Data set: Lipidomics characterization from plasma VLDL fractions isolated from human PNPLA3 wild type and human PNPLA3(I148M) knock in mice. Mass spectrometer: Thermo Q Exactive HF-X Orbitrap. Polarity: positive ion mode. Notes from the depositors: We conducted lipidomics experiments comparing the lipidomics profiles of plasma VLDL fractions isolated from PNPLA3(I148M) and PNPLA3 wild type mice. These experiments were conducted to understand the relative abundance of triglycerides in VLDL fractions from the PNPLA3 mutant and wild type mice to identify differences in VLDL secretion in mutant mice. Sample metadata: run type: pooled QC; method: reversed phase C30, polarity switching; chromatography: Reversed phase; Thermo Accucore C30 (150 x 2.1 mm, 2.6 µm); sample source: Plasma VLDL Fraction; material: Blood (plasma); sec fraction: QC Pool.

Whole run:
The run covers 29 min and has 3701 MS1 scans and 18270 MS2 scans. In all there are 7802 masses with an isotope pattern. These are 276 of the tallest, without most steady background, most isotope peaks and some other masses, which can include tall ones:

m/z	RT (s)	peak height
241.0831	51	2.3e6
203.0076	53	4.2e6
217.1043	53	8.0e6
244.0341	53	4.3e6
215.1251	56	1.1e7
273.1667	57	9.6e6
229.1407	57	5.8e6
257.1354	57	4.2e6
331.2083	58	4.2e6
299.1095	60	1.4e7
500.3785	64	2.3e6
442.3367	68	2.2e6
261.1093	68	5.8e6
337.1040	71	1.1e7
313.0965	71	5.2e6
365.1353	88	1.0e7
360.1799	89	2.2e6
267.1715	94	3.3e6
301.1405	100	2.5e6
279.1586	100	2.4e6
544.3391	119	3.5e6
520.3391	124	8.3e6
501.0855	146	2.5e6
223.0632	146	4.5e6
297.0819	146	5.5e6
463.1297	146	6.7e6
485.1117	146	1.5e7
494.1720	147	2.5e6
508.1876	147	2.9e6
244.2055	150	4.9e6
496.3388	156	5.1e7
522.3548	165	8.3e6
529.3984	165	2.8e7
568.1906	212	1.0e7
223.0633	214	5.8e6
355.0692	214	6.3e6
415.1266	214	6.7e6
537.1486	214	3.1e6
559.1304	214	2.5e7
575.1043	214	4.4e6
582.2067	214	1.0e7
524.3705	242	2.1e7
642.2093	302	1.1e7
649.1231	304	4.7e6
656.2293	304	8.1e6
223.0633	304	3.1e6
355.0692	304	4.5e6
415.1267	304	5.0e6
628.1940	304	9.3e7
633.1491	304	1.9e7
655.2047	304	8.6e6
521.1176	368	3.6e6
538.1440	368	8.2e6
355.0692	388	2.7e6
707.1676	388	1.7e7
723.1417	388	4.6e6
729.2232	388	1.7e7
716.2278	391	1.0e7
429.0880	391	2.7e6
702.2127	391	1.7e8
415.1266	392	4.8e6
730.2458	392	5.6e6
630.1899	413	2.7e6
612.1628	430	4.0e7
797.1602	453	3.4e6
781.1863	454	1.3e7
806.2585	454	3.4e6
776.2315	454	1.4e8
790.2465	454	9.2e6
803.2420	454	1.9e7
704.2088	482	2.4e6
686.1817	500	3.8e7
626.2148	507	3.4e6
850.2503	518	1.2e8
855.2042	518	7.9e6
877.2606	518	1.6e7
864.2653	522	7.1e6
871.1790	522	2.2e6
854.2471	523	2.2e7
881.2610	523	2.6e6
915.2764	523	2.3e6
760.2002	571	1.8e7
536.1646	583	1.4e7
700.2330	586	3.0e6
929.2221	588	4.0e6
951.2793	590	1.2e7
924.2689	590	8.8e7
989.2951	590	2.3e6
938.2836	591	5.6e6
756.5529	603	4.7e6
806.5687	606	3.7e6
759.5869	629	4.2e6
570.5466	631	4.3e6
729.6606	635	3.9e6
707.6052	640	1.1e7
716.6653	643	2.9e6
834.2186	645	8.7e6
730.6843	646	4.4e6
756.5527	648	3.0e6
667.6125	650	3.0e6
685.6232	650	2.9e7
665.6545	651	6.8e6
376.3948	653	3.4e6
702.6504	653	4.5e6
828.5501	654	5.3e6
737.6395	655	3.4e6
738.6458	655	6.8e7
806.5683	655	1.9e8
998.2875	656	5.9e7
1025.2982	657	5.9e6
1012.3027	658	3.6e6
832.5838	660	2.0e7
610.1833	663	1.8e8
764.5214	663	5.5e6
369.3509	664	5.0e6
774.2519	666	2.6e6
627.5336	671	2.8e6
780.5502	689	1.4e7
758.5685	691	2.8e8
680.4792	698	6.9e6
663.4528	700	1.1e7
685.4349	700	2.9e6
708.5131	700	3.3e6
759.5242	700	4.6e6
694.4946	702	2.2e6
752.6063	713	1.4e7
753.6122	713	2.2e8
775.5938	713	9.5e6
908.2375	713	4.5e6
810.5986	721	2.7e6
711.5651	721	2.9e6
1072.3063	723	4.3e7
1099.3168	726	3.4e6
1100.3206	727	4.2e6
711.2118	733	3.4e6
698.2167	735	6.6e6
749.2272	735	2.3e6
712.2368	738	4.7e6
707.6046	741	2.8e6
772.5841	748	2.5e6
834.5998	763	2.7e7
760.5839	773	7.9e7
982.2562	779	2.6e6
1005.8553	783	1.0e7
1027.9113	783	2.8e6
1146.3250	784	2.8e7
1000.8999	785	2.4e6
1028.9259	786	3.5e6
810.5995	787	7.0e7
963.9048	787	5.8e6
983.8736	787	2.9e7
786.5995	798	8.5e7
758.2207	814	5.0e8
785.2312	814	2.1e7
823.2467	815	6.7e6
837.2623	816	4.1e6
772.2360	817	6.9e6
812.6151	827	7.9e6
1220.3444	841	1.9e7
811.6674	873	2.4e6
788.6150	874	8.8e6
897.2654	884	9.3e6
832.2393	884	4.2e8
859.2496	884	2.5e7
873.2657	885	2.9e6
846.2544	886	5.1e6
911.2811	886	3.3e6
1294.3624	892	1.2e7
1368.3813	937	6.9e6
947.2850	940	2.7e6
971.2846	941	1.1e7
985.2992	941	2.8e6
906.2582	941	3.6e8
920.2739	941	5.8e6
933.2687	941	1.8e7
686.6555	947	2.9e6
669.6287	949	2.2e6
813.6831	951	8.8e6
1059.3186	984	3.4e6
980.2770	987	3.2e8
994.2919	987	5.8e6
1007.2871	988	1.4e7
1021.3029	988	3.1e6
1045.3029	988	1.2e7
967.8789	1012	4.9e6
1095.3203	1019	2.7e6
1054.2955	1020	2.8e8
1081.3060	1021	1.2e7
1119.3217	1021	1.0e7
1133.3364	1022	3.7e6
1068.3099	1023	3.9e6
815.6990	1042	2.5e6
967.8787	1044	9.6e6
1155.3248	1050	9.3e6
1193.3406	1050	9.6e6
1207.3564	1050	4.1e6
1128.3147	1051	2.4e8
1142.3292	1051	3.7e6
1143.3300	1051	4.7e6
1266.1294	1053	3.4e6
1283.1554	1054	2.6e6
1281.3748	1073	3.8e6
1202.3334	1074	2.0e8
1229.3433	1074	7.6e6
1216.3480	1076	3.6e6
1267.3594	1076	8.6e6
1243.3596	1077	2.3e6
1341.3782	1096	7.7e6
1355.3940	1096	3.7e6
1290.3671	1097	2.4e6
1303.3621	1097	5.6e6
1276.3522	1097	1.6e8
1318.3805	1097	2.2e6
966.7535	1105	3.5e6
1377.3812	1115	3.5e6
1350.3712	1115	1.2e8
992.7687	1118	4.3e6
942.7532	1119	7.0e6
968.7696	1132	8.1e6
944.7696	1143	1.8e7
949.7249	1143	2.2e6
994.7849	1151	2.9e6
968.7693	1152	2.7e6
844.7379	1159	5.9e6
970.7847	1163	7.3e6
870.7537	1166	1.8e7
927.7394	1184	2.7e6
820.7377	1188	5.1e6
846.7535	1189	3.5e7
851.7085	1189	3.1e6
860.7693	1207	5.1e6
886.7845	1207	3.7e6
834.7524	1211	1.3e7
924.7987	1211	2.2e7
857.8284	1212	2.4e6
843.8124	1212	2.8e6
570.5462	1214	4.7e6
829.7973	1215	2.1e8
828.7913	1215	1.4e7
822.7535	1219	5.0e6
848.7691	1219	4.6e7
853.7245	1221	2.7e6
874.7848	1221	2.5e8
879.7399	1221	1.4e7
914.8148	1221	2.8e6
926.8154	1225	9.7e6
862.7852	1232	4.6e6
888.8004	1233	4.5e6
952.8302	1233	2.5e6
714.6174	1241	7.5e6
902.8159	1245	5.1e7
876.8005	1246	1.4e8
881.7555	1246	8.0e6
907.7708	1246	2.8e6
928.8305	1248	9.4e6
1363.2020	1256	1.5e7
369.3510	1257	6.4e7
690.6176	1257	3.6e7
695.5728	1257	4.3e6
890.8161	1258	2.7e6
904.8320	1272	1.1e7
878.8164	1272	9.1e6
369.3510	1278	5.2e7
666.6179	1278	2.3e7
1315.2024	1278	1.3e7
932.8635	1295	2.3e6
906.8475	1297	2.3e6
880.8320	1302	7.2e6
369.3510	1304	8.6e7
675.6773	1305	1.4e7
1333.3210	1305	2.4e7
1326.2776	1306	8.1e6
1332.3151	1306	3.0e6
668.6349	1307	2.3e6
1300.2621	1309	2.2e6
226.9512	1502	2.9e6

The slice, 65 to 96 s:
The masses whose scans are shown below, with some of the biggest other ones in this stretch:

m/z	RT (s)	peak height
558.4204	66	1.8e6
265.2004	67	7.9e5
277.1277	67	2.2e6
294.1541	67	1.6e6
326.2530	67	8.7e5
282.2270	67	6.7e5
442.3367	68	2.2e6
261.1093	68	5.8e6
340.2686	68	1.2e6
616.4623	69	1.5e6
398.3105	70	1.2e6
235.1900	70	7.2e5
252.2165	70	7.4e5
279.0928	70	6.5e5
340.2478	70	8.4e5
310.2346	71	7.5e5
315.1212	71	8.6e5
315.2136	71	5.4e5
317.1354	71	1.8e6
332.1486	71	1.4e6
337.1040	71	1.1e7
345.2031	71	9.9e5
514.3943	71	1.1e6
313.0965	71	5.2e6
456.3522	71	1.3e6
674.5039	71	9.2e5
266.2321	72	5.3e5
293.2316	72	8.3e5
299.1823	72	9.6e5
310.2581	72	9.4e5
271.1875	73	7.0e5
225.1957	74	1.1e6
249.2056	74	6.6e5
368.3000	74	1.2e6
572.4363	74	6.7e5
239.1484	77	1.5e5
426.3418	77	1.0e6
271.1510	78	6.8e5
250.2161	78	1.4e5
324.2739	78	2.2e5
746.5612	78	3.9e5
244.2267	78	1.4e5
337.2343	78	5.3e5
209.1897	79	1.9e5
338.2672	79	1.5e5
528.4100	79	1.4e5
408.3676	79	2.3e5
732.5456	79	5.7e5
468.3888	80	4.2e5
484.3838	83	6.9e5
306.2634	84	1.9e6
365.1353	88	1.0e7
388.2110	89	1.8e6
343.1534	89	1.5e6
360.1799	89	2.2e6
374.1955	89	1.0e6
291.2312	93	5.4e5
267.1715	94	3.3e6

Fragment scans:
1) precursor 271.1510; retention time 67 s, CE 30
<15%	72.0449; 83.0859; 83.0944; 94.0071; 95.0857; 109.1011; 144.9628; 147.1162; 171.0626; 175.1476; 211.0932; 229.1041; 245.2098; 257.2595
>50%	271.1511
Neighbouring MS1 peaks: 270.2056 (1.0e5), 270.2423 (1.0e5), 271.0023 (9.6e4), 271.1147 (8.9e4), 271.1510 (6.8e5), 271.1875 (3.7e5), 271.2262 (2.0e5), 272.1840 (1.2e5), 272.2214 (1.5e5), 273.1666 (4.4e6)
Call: Tentative composition C10H19N6O3+. This spectrum alone may not be enough to confirm it. The spectrum may be mixed.
Peak assignments: m/z 271.1511 C10H19N6O3+ (precursor); m/z 229.1041 C7H13N6O3+ (C3H6 lost); m/z 211.0932 C7H11N6O2+ (C3H8O lost); m/z 83.0859 C6H11+; m/z 72.0449 C3H6NO+

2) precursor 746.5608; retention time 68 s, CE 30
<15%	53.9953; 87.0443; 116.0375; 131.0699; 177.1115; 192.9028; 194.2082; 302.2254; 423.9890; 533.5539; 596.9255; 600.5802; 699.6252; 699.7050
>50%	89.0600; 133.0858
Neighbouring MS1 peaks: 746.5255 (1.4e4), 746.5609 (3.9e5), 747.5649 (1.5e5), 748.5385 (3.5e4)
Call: [M+NH4]+ of C37H76O13; a weak lead is CCCCCCCCCCCCCOCCOCCOCCOCCOCCOCCOCCOCCOCCOCCOCCOCCO or something close to it.
Candidates for C37H76O13 [M+NH4]+, with the chance of each: CCCCCCCCCCCCCOCCOCCOCCOCCOCCOCCOCCOCCOCCOCCOCCOCCO: 0.40; CC(C)CCCCCCCCCCOCCOCCOCCOCCOCCOCCOCCOCCOCCOCCOCCOCCO: 0.04; none of these: 0.56
Peak assignments: m/z 177.1115 C8H17O4+; m/z 133.0858 C6H13O3+; m/z 131.0699 C6H11O3+; m/z 89.0600 C4H9O2+; m/z 87.0443 C4H7O2+

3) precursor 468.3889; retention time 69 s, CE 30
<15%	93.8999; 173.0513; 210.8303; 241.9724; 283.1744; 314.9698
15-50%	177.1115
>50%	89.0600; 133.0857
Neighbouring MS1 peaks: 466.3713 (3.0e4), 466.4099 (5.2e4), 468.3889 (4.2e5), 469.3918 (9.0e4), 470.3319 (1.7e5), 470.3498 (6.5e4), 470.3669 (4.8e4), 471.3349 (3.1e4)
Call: Ion C24H54NO7+, likely [M+NH4]+ of C24H50O7; structure open.
Candidates for C24H50O7 [M+NH4]+, with the chance of each: Hexaethylene glycol monododecyl ether, CCCCCCCCCCCCOCCOCCOCCOCCOCCOCCO: 0.09; CCCCCCCCCCC(C)OCCOCCOCCOCCOCCOCCO (in silico): 0.05; CCCCCCCC(CCCC)OCCOCCOCCOCCOCCOCCO: 0.04; none of these: 0.82
Peak assignments: m/z 283.1744 C12H27O7+

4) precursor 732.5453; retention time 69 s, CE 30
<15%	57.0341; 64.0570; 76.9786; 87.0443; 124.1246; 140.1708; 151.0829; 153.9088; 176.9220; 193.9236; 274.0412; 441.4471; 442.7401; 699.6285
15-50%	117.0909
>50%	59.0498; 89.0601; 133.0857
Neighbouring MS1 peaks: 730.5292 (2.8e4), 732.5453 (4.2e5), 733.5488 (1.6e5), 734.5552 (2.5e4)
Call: Ion C36H78NO13+, likely [M+NH4]+ of C36H74O13; structure open.
Candidates for C36H74O13 [M+NH4]+, with the chance of each: CCCCCCCCCCCCOCCOCCOCCOCCOCCOCCOCCOCCOCCOCCOCCOCCO: 0.30; none of these: 0.70
Peak assignments: m/z 274.0412 C6H12NO11+; m/z 133.0857 C6H13O3+; m/z 117.0909 C6H13O2+; m/z 89.0601 C4H9O2+; m/z 87.0443 C4H7O2+; m/z 59.0498 C3H7O+; m/z 57.0341 C3H5O+

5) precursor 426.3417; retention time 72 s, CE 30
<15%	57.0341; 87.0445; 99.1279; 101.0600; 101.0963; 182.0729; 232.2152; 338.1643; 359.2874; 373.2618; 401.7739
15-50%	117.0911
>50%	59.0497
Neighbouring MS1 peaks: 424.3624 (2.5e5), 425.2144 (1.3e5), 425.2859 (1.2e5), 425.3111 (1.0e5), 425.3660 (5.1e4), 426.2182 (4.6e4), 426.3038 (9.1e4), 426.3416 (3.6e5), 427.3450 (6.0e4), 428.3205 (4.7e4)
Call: Ion C21H48NO7+, likely [M+NH4]+ of C21H44O7; structure open.
Peak assignments: m/z 117.0911 C6H13O2+; m/z 101.0963 C6H13O+; m/z 101.0600 C5H9O2+; m/z 87.0445 C4H7O2+; m/z 59.0497 C3H7O+; m/z 57.0341 C3H5O+

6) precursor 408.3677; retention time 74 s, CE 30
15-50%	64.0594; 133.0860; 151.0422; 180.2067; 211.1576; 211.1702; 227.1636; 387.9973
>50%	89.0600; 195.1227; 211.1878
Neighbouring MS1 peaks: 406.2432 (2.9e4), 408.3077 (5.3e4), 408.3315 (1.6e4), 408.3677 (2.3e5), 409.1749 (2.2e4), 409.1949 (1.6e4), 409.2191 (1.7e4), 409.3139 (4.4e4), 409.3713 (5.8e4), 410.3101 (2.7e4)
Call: Composition C22H50NO5+; not identified further. This scan alone may not settle the call.

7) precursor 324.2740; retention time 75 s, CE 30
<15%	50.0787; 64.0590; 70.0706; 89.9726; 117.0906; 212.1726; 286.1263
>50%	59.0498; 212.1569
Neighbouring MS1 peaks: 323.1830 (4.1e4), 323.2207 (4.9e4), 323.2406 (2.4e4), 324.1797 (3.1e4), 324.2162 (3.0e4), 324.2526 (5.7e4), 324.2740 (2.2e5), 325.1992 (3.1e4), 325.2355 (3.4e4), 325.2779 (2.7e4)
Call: Tentative composition C16H38NO5+. Another ion of the same compound would help confirm this. Some main peaks are unassigned, so the spectrum may be mixed.

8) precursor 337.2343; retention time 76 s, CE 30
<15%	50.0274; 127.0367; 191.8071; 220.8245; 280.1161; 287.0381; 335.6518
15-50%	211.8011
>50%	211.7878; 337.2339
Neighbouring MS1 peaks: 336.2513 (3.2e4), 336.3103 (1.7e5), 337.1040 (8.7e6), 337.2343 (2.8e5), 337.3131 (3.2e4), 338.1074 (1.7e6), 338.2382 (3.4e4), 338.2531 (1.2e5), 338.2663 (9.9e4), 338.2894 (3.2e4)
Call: Tentative composition C18H34NaO4+. The spectrum may be mixed.

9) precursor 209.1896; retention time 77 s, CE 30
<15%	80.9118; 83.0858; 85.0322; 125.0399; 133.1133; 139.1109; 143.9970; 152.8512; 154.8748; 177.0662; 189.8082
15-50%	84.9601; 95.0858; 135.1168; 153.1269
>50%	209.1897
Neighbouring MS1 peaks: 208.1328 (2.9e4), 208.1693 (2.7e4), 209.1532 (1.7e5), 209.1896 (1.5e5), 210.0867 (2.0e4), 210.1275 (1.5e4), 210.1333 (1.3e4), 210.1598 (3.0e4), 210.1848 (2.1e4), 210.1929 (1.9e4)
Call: Tentative composition C14H25O+. This spectrum alone may not be enough to confirm it. The spectrum may be mixed.

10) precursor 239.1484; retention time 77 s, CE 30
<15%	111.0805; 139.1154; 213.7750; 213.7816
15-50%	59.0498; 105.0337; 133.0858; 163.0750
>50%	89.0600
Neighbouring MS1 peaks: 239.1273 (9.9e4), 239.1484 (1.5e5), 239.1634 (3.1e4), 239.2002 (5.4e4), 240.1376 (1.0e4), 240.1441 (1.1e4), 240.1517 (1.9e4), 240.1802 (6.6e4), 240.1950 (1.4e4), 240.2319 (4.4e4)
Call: [M+H]+ of C10H22O6; a weak lead is pentaethylene glycol, OCCOCCOCCOCCOCCO or something close to it. The spectrum may be mixed.
Candidates for C10H22O6 [M+H]+, with the chance of each: pentaethylene glycol, OCCOCCOCCOCCOCCO: 0.26; none of these: 0.74
Peak assignments: m/z 133.0858 C6H13O3+; m/z 111.0805 C7H11O+; m/z 105.0337 C7H5O+; m/z 89.0600 C4H9O2+; m/z 59.0498 C3H7O+

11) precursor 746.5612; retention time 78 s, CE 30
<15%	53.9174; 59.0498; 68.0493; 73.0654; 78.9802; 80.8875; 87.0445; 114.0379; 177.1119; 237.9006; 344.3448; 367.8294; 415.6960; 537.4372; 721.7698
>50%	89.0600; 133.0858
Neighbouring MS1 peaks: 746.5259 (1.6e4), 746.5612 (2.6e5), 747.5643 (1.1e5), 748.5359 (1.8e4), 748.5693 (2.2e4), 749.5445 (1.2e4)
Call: [M+NH4]+ of C37H76O13; a weak lead is CCCCCCCCCCCCCOCCOCCOCCOCCOCCOCCOCCOCCOCCOCCOCCOCCO or something close to it.
Candidates for C37H76O13 [M+NH4]+, with the chance of each: CCCCCCCCCCCCCOCCOCCOCCOCCOCCOCCOCCOCCOCCOCCOCCOCCO: 0.39; CC(C)CCCCCCCCCCOCCOCCOCCOCCOCCOCCOCCOCCOCCOCCOCCOCCO: 0.04; none of these: 0.57
Peak assignments: m/z 537.4372 C29H61O8+; m/z 177.1119 C8H17O4+; m/z 133.0858 C6H13O3+; m/z 89.0600 C4H9O2+; m/z 87.0445 C4H7O2+; m/z 73.0654 C4H9O+; m/z 59.0498 C3H7O+

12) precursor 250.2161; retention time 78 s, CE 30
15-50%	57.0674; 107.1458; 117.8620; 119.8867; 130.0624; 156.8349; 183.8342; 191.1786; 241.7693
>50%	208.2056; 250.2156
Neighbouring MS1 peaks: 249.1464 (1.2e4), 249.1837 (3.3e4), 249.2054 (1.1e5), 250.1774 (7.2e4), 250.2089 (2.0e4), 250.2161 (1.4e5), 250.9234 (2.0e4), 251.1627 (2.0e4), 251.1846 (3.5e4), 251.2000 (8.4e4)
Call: Tentative composition C16H28NO+.

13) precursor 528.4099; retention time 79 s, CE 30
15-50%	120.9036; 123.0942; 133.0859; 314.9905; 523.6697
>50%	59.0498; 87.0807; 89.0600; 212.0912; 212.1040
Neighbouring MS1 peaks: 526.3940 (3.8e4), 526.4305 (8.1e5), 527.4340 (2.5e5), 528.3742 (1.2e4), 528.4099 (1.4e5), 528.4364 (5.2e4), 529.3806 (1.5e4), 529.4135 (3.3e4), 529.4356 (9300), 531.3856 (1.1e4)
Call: By mass alone: 133.0859 C6H13O3+, 89.0600 C4H9O2+, 87.0807 C5H11O+. Possible markers: 133.0859 (polyethylene glycol unit), 89.0600 (polyethylene glycol unit).

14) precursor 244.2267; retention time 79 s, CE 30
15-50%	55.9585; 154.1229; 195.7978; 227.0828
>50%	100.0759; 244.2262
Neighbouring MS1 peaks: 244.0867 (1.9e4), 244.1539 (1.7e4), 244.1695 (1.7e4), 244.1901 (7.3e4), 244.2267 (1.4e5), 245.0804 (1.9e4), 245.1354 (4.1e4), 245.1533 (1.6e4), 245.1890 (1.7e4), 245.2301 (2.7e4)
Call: Composition C14H30NO2+; not identified further.

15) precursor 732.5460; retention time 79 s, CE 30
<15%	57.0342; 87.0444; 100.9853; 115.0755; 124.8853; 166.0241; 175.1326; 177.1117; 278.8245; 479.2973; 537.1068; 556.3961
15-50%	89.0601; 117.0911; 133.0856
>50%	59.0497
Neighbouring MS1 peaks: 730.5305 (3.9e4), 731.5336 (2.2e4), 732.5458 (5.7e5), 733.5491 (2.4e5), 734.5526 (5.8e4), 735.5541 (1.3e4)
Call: PPG (12), CC(O)COC(C)COC(C)COC(C)COC(C)COC(C)COC(C)COC(C)COC(C)COC(C)COC(C)COC(C)CO; C36H74O13, [M+NH4]+. No standard was run.
Candidates for C36H74O13 [M+NH4]+, with the chance of each: PPG (12), CC(O)COC(C)COC(C)COC(C)COC(C)COC(C)COC(C)COC(C)COC(C)COC(C)COC(C)COC(C)CO: 0.90; none of these: 0.10
Peak assignments: m/z 177.1117 C8H17O4+; m/z 175.1326 C9H19O3+; m/z 133.0856 C6H13O3+; m/z 117.0911 C6H13O2+; m/z 115.0755 C6H11O2+; m/z 89.0601 C4H9O2+ (piece *COC(C)CO); m/z 87.0444 C4H7O2+; m/z 59.0497 C3H7O+; m/z 57.0342 C3H5O+

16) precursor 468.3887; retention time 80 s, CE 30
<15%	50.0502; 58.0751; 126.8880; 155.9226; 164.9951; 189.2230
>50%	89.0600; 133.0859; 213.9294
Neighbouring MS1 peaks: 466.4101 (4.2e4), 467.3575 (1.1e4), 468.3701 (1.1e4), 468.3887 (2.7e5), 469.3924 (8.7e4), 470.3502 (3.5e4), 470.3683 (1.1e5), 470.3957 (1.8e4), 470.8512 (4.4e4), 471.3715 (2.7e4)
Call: Ion C24H54NO7+, likely [M+NH4]+ of C24H50O7; structure open. This scan alone may not settle the call.
Candidates for C24H50O7 [M+NH4]+, with the chance of each: Hexaethylene glycol monododecyl ether, CCCCCCCCCCCCOCCOCCOCCOCCOCCOCCO: 0.12; CCCCCCCCCCC(C)OCCOCCOCCOCCOCCOCCO (in silico): 0.04; CCCCCCCC(CCCC)OCCOCCOCCOCCOCCOCCO: 0.04; none of these: 0.80

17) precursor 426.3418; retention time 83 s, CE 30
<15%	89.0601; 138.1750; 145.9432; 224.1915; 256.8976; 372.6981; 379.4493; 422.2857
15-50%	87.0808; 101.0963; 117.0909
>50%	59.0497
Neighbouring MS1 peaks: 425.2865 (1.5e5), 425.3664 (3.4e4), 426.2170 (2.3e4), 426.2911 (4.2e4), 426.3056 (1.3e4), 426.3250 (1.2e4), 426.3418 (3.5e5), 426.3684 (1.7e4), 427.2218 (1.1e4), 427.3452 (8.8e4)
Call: Ion C21H48NO7+, likely [M+NH4]+ of C21H44O7; structure open.
Peak assignments: m/z 117.0909 C6H13O2+; m/z 101.0963 C6H13O+; m/z 89.0601 C4H9O2+; m/z 87.0808 C5H11O+; m/z 59.0497 C3H7O+

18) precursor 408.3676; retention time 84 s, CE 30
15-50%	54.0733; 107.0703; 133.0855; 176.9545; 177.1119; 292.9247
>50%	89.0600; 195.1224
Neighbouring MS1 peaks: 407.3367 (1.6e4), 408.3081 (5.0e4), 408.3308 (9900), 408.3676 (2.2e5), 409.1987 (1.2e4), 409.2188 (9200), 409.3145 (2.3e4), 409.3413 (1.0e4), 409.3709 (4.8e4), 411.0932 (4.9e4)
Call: [M+NH4]+ of C22H46O5; a weak lead is 2-[2-[2-(2-tetradecoxyethoxy)ethoxy]ethoxy]ethanol, CCCCCCCCCCCCCCOCCOCCOCCOCCO or something close to it.
Candidates for C22H46O5 [M+NH4]+, with the chance of each: 2-[2-[2-(2-tetradecoxyethoxy)ethoxy]ethoxy]ethanol, CCCCCCCCCCCCCCOCCOCCOCCOCCO: 0.37; none of these: 0.63
Peak assignments: m/z 195.1224 C8H19O5+; m/z 107.0703 C4H11O3+

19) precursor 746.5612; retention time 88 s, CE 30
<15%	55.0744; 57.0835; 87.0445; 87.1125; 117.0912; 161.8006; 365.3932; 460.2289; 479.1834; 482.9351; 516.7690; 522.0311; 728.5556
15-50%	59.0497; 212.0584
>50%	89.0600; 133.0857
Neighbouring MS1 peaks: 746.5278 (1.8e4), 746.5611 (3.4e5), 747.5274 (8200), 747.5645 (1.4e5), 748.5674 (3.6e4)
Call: Ion C37H80NO13+, likely [M+NH4]+ of C37H76O13; structure open.
Candidates for C37H76O13 [M+NH4]+, with the chance of each: CCCCCCCCCCCCCOCCOCCOCCOCCOCCOCCOCCOCCOCCOCCOCCOCCO: 0.30; CC(C)CCCCCCCCCCOCCOCCOCCOCCOCCOCCOCCOCCOCCOCCOCCOCCO: 0.03; none of these: 0.67
Peak assignments: m/z 133.0857 C6H13O3+; m/z 117.0912 C6H13O2+; m/z 89.0600 C4H9O2+; m/z 87.0445 C4H7O2+; m/z 59.0497 C3H7O+

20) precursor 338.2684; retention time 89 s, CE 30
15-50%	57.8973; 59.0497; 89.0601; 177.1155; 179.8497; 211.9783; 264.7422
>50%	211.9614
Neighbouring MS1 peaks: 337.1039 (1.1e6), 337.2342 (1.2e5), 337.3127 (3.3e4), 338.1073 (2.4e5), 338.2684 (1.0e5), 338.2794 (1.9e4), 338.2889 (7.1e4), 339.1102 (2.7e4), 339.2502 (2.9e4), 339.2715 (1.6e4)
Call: Tentative composition C20H36NO3+. Some main peaks are unassigned, so the spectrum may be mixed. The spectrum may be mixed.

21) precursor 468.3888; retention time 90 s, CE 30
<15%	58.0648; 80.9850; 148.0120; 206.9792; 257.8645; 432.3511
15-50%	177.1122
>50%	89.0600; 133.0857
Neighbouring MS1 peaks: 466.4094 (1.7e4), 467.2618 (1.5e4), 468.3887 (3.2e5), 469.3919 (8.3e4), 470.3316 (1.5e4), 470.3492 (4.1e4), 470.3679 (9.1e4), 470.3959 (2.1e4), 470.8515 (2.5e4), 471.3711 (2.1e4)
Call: Ion C24H54NO7+, likely [M+NH4]+ of C24H50O7; structure open. Likely class: Organooxygen compounds.
Candidates for C24H50O7 [M+NH4]+, with the chance of each: Hexaethylene glycol monododecyl ether, CCCCCCCCCCCCOCCOCCOCCOCCOCCOCCO: 0.09; CCCCCCCCCCC(C)OCCOCCOCCOCCOCCOCCO (in silico): 0.05; CCCCCCCC(CCCC)OCCOCCOCCOCCOCCOCCO: 0.04; none of these: 0.82

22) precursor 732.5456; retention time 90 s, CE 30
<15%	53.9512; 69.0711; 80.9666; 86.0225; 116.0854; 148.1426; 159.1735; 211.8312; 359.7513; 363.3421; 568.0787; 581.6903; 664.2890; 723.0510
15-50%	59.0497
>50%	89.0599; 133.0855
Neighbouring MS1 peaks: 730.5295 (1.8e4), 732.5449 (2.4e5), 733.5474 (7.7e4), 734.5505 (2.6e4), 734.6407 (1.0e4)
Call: [M+NH4]+ of C36H74O13; a weak lead is CCCCCCCCCCCCOCCOCCOCCOCCOCCOCCOCCOCCOCCOCCOCCOCCO or something close to it.
Candidates for C36H74O13 [M+NH4]+, with the chance of each: CCCCCCCCCCCCOCCOCCOCCOCCOCCOCCOCCOCCOCCOCCOCCOCCO: 0.38; CCCCCCCOCCOCCOCCOCCOCCOCCOCCOCCOCCOCCOCCOCCOCCCCC: 0.05; CCCCCCCCOCCOCCOCCOCCOCCOCCOCCOCCOCCOCCOCCOCCOCCCC: 0.04; CCCCCCOCCOCCOCCOCCOCCOCCOCCOCCOCCOCCOCCOCCOCCCCCC: 0.03; none of these: 0.50
Peak assignments: m/z 133.0855 C6H13O3+; m/z 89.0599 C4H9O2+; m/z 59.0497 C3H7O+

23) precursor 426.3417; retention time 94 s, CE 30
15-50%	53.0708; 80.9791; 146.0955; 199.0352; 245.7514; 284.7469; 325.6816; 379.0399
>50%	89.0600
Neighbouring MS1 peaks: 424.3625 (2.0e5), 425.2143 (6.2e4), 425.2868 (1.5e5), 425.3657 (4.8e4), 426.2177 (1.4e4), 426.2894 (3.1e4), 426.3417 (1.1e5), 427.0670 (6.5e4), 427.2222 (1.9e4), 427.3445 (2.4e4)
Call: Composition C21H48NO7+; not identified further. This scan alone may not settle the call. Some main peaks are unassigned, so the spectrum may be mixed.

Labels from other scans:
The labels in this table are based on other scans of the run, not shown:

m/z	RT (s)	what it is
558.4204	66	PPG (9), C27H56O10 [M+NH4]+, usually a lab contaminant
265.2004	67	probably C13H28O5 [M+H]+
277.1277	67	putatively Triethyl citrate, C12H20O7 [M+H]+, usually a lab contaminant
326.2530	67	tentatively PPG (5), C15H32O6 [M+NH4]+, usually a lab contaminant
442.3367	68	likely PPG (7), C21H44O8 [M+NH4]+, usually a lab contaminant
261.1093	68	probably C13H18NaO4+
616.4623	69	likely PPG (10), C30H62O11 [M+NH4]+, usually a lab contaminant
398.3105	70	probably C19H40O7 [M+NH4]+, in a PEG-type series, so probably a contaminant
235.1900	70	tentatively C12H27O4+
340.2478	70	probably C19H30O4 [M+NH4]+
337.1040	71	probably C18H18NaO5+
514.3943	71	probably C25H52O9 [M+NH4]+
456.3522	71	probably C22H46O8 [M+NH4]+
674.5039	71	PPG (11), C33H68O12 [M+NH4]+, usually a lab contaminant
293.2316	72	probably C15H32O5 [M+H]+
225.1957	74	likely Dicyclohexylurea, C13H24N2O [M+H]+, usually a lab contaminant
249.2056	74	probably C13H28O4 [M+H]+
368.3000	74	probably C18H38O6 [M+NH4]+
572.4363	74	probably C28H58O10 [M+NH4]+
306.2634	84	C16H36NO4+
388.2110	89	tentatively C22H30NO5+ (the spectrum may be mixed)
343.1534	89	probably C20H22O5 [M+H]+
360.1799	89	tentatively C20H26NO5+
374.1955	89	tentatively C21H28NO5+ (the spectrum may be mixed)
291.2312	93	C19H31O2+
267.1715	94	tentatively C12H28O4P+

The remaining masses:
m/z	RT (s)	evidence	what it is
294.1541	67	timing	probably [M+NH4]+ of the molecule that gives 277.1277 (putatively Triethyl citrate), usually a lab contaminant
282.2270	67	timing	probably [M+NH4]+ of the molecule that gives 265.2004 (C13H28O5)
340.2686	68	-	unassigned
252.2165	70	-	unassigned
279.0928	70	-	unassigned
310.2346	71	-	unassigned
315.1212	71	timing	probably [M+H]+ of the molecule that gives 337.1040 (C18H18O5)
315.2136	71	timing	probably [M+Na]+ of the molecule that gives 293.2316 (C15H32O5)
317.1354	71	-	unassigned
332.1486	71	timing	probably [M+NH4]+ of the molecule that gives 337.1040 (C18H18O5)
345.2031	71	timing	probably [M+Na]+ of the molecule that gives 340.2478 (C19H30O4)
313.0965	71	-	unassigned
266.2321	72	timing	probably [M+NH4]+ of the molecule that gives 249.2056 (C13H28O4)
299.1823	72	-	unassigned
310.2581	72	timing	probably [M+NH4]+ of the molecule that gives 293.2316 (C15H32O5)
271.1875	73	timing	probably [M+Na]+ of the molecule that gives 249.2056 (C13H28O4)
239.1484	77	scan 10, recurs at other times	tentatively pentaethylene glycol or an isomer, C10H22O6 [M+H]+ (the spectrum may be mixed), usually a lab contaminant (perhaps background, or a peak's tail)
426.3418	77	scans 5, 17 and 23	probably C21H44O7 [M+NH4]+
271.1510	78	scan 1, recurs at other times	tentatively C10H19N6O3+ (the spectrum may be mixed) (perhaps background, or a peak's tail)
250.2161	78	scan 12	tentatively C16H28NO+
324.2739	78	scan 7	tentatively C16H38NO5+ (the spectrum may be mixed)
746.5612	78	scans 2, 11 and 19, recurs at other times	tentatively CCCCCCCCCCCCCOCCOCCOCCOCCOCCOCCOCCOCCOCCOCCOCCOCCO or an isomer, C37H76O13 [M+NH4]+, usually a lab contaminant (perhaps background, or a peak's tail)
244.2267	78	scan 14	probably C14H30NO2+
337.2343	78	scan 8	tentatively C18H34NaO4+ (the spectrum may be mixed)
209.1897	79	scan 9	tentatively C14H25O+ (the spectrum may be mixed)
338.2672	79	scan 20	tentatively C20H36NO3+ (the spectrum may be mixed)
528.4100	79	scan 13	unassigned
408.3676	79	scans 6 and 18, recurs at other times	tentatively 2-[2-[2-(2-tetradecoxyethoxy)ethoxy]ethoxy]ethanol or an isomer, C22H46O5 [M+NH4]+, usually a lab contaminant (perhaps background, or a peak's tail)
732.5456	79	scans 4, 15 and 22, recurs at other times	PPG (12), C36H74O13 [M+NH4]+, usually a lab contaminant (perhaps background, or a peak's tail)
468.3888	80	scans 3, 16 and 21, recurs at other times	probably C24H50O7 [M+NH4]+ (perhaps background, or a peak's tail)
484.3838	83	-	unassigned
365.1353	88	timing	probably [M+Na]+ of the molecule that gives 343.1534 (C20H22O5)

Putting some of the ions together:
- At 67 s, 2 masses probably come from one molecule, putatively Triethyl citrate (C12H20O7), usually a lab contaminant: 277.1277 [M+H]+ and 294.1541 [M+NH4]+.
- At 67 s, 2 masses probably come from one molecule, C13H28O5: 265.2004 [M+H]+ and 282.2270 [M+NH4]+.
- At 70 s, 2 masses probably come from one molecule, C19H30O4: 340.2478 [M+NH4]+ and 345.2031 [M+Na]+.
- At 71 s, 3 masses probably come from one molecule, C18H18O5: 337.1040 [M+Na]+, 315.1212 [M+H]+ and 332.1486 [M+NH4]+.
- At 72 s, 3 masses probably come from one molecule, C15H32O5: 293.2316 [M+H]+, 315.2136 [M+Na]+ and 310.2581 [M+NH4]+.
- At 74 s, 3 masses probably come from one molecule, C13H28O4: 249.2056 [M+H]+, 271.1875 [M+Na]+ and 266.2321 [M+NH4]+.
- At 89 s, 2 masses probably come from one molecule, C20H22O5: 343.1534 [M+H]+ and 365.1353 [M+Na]+.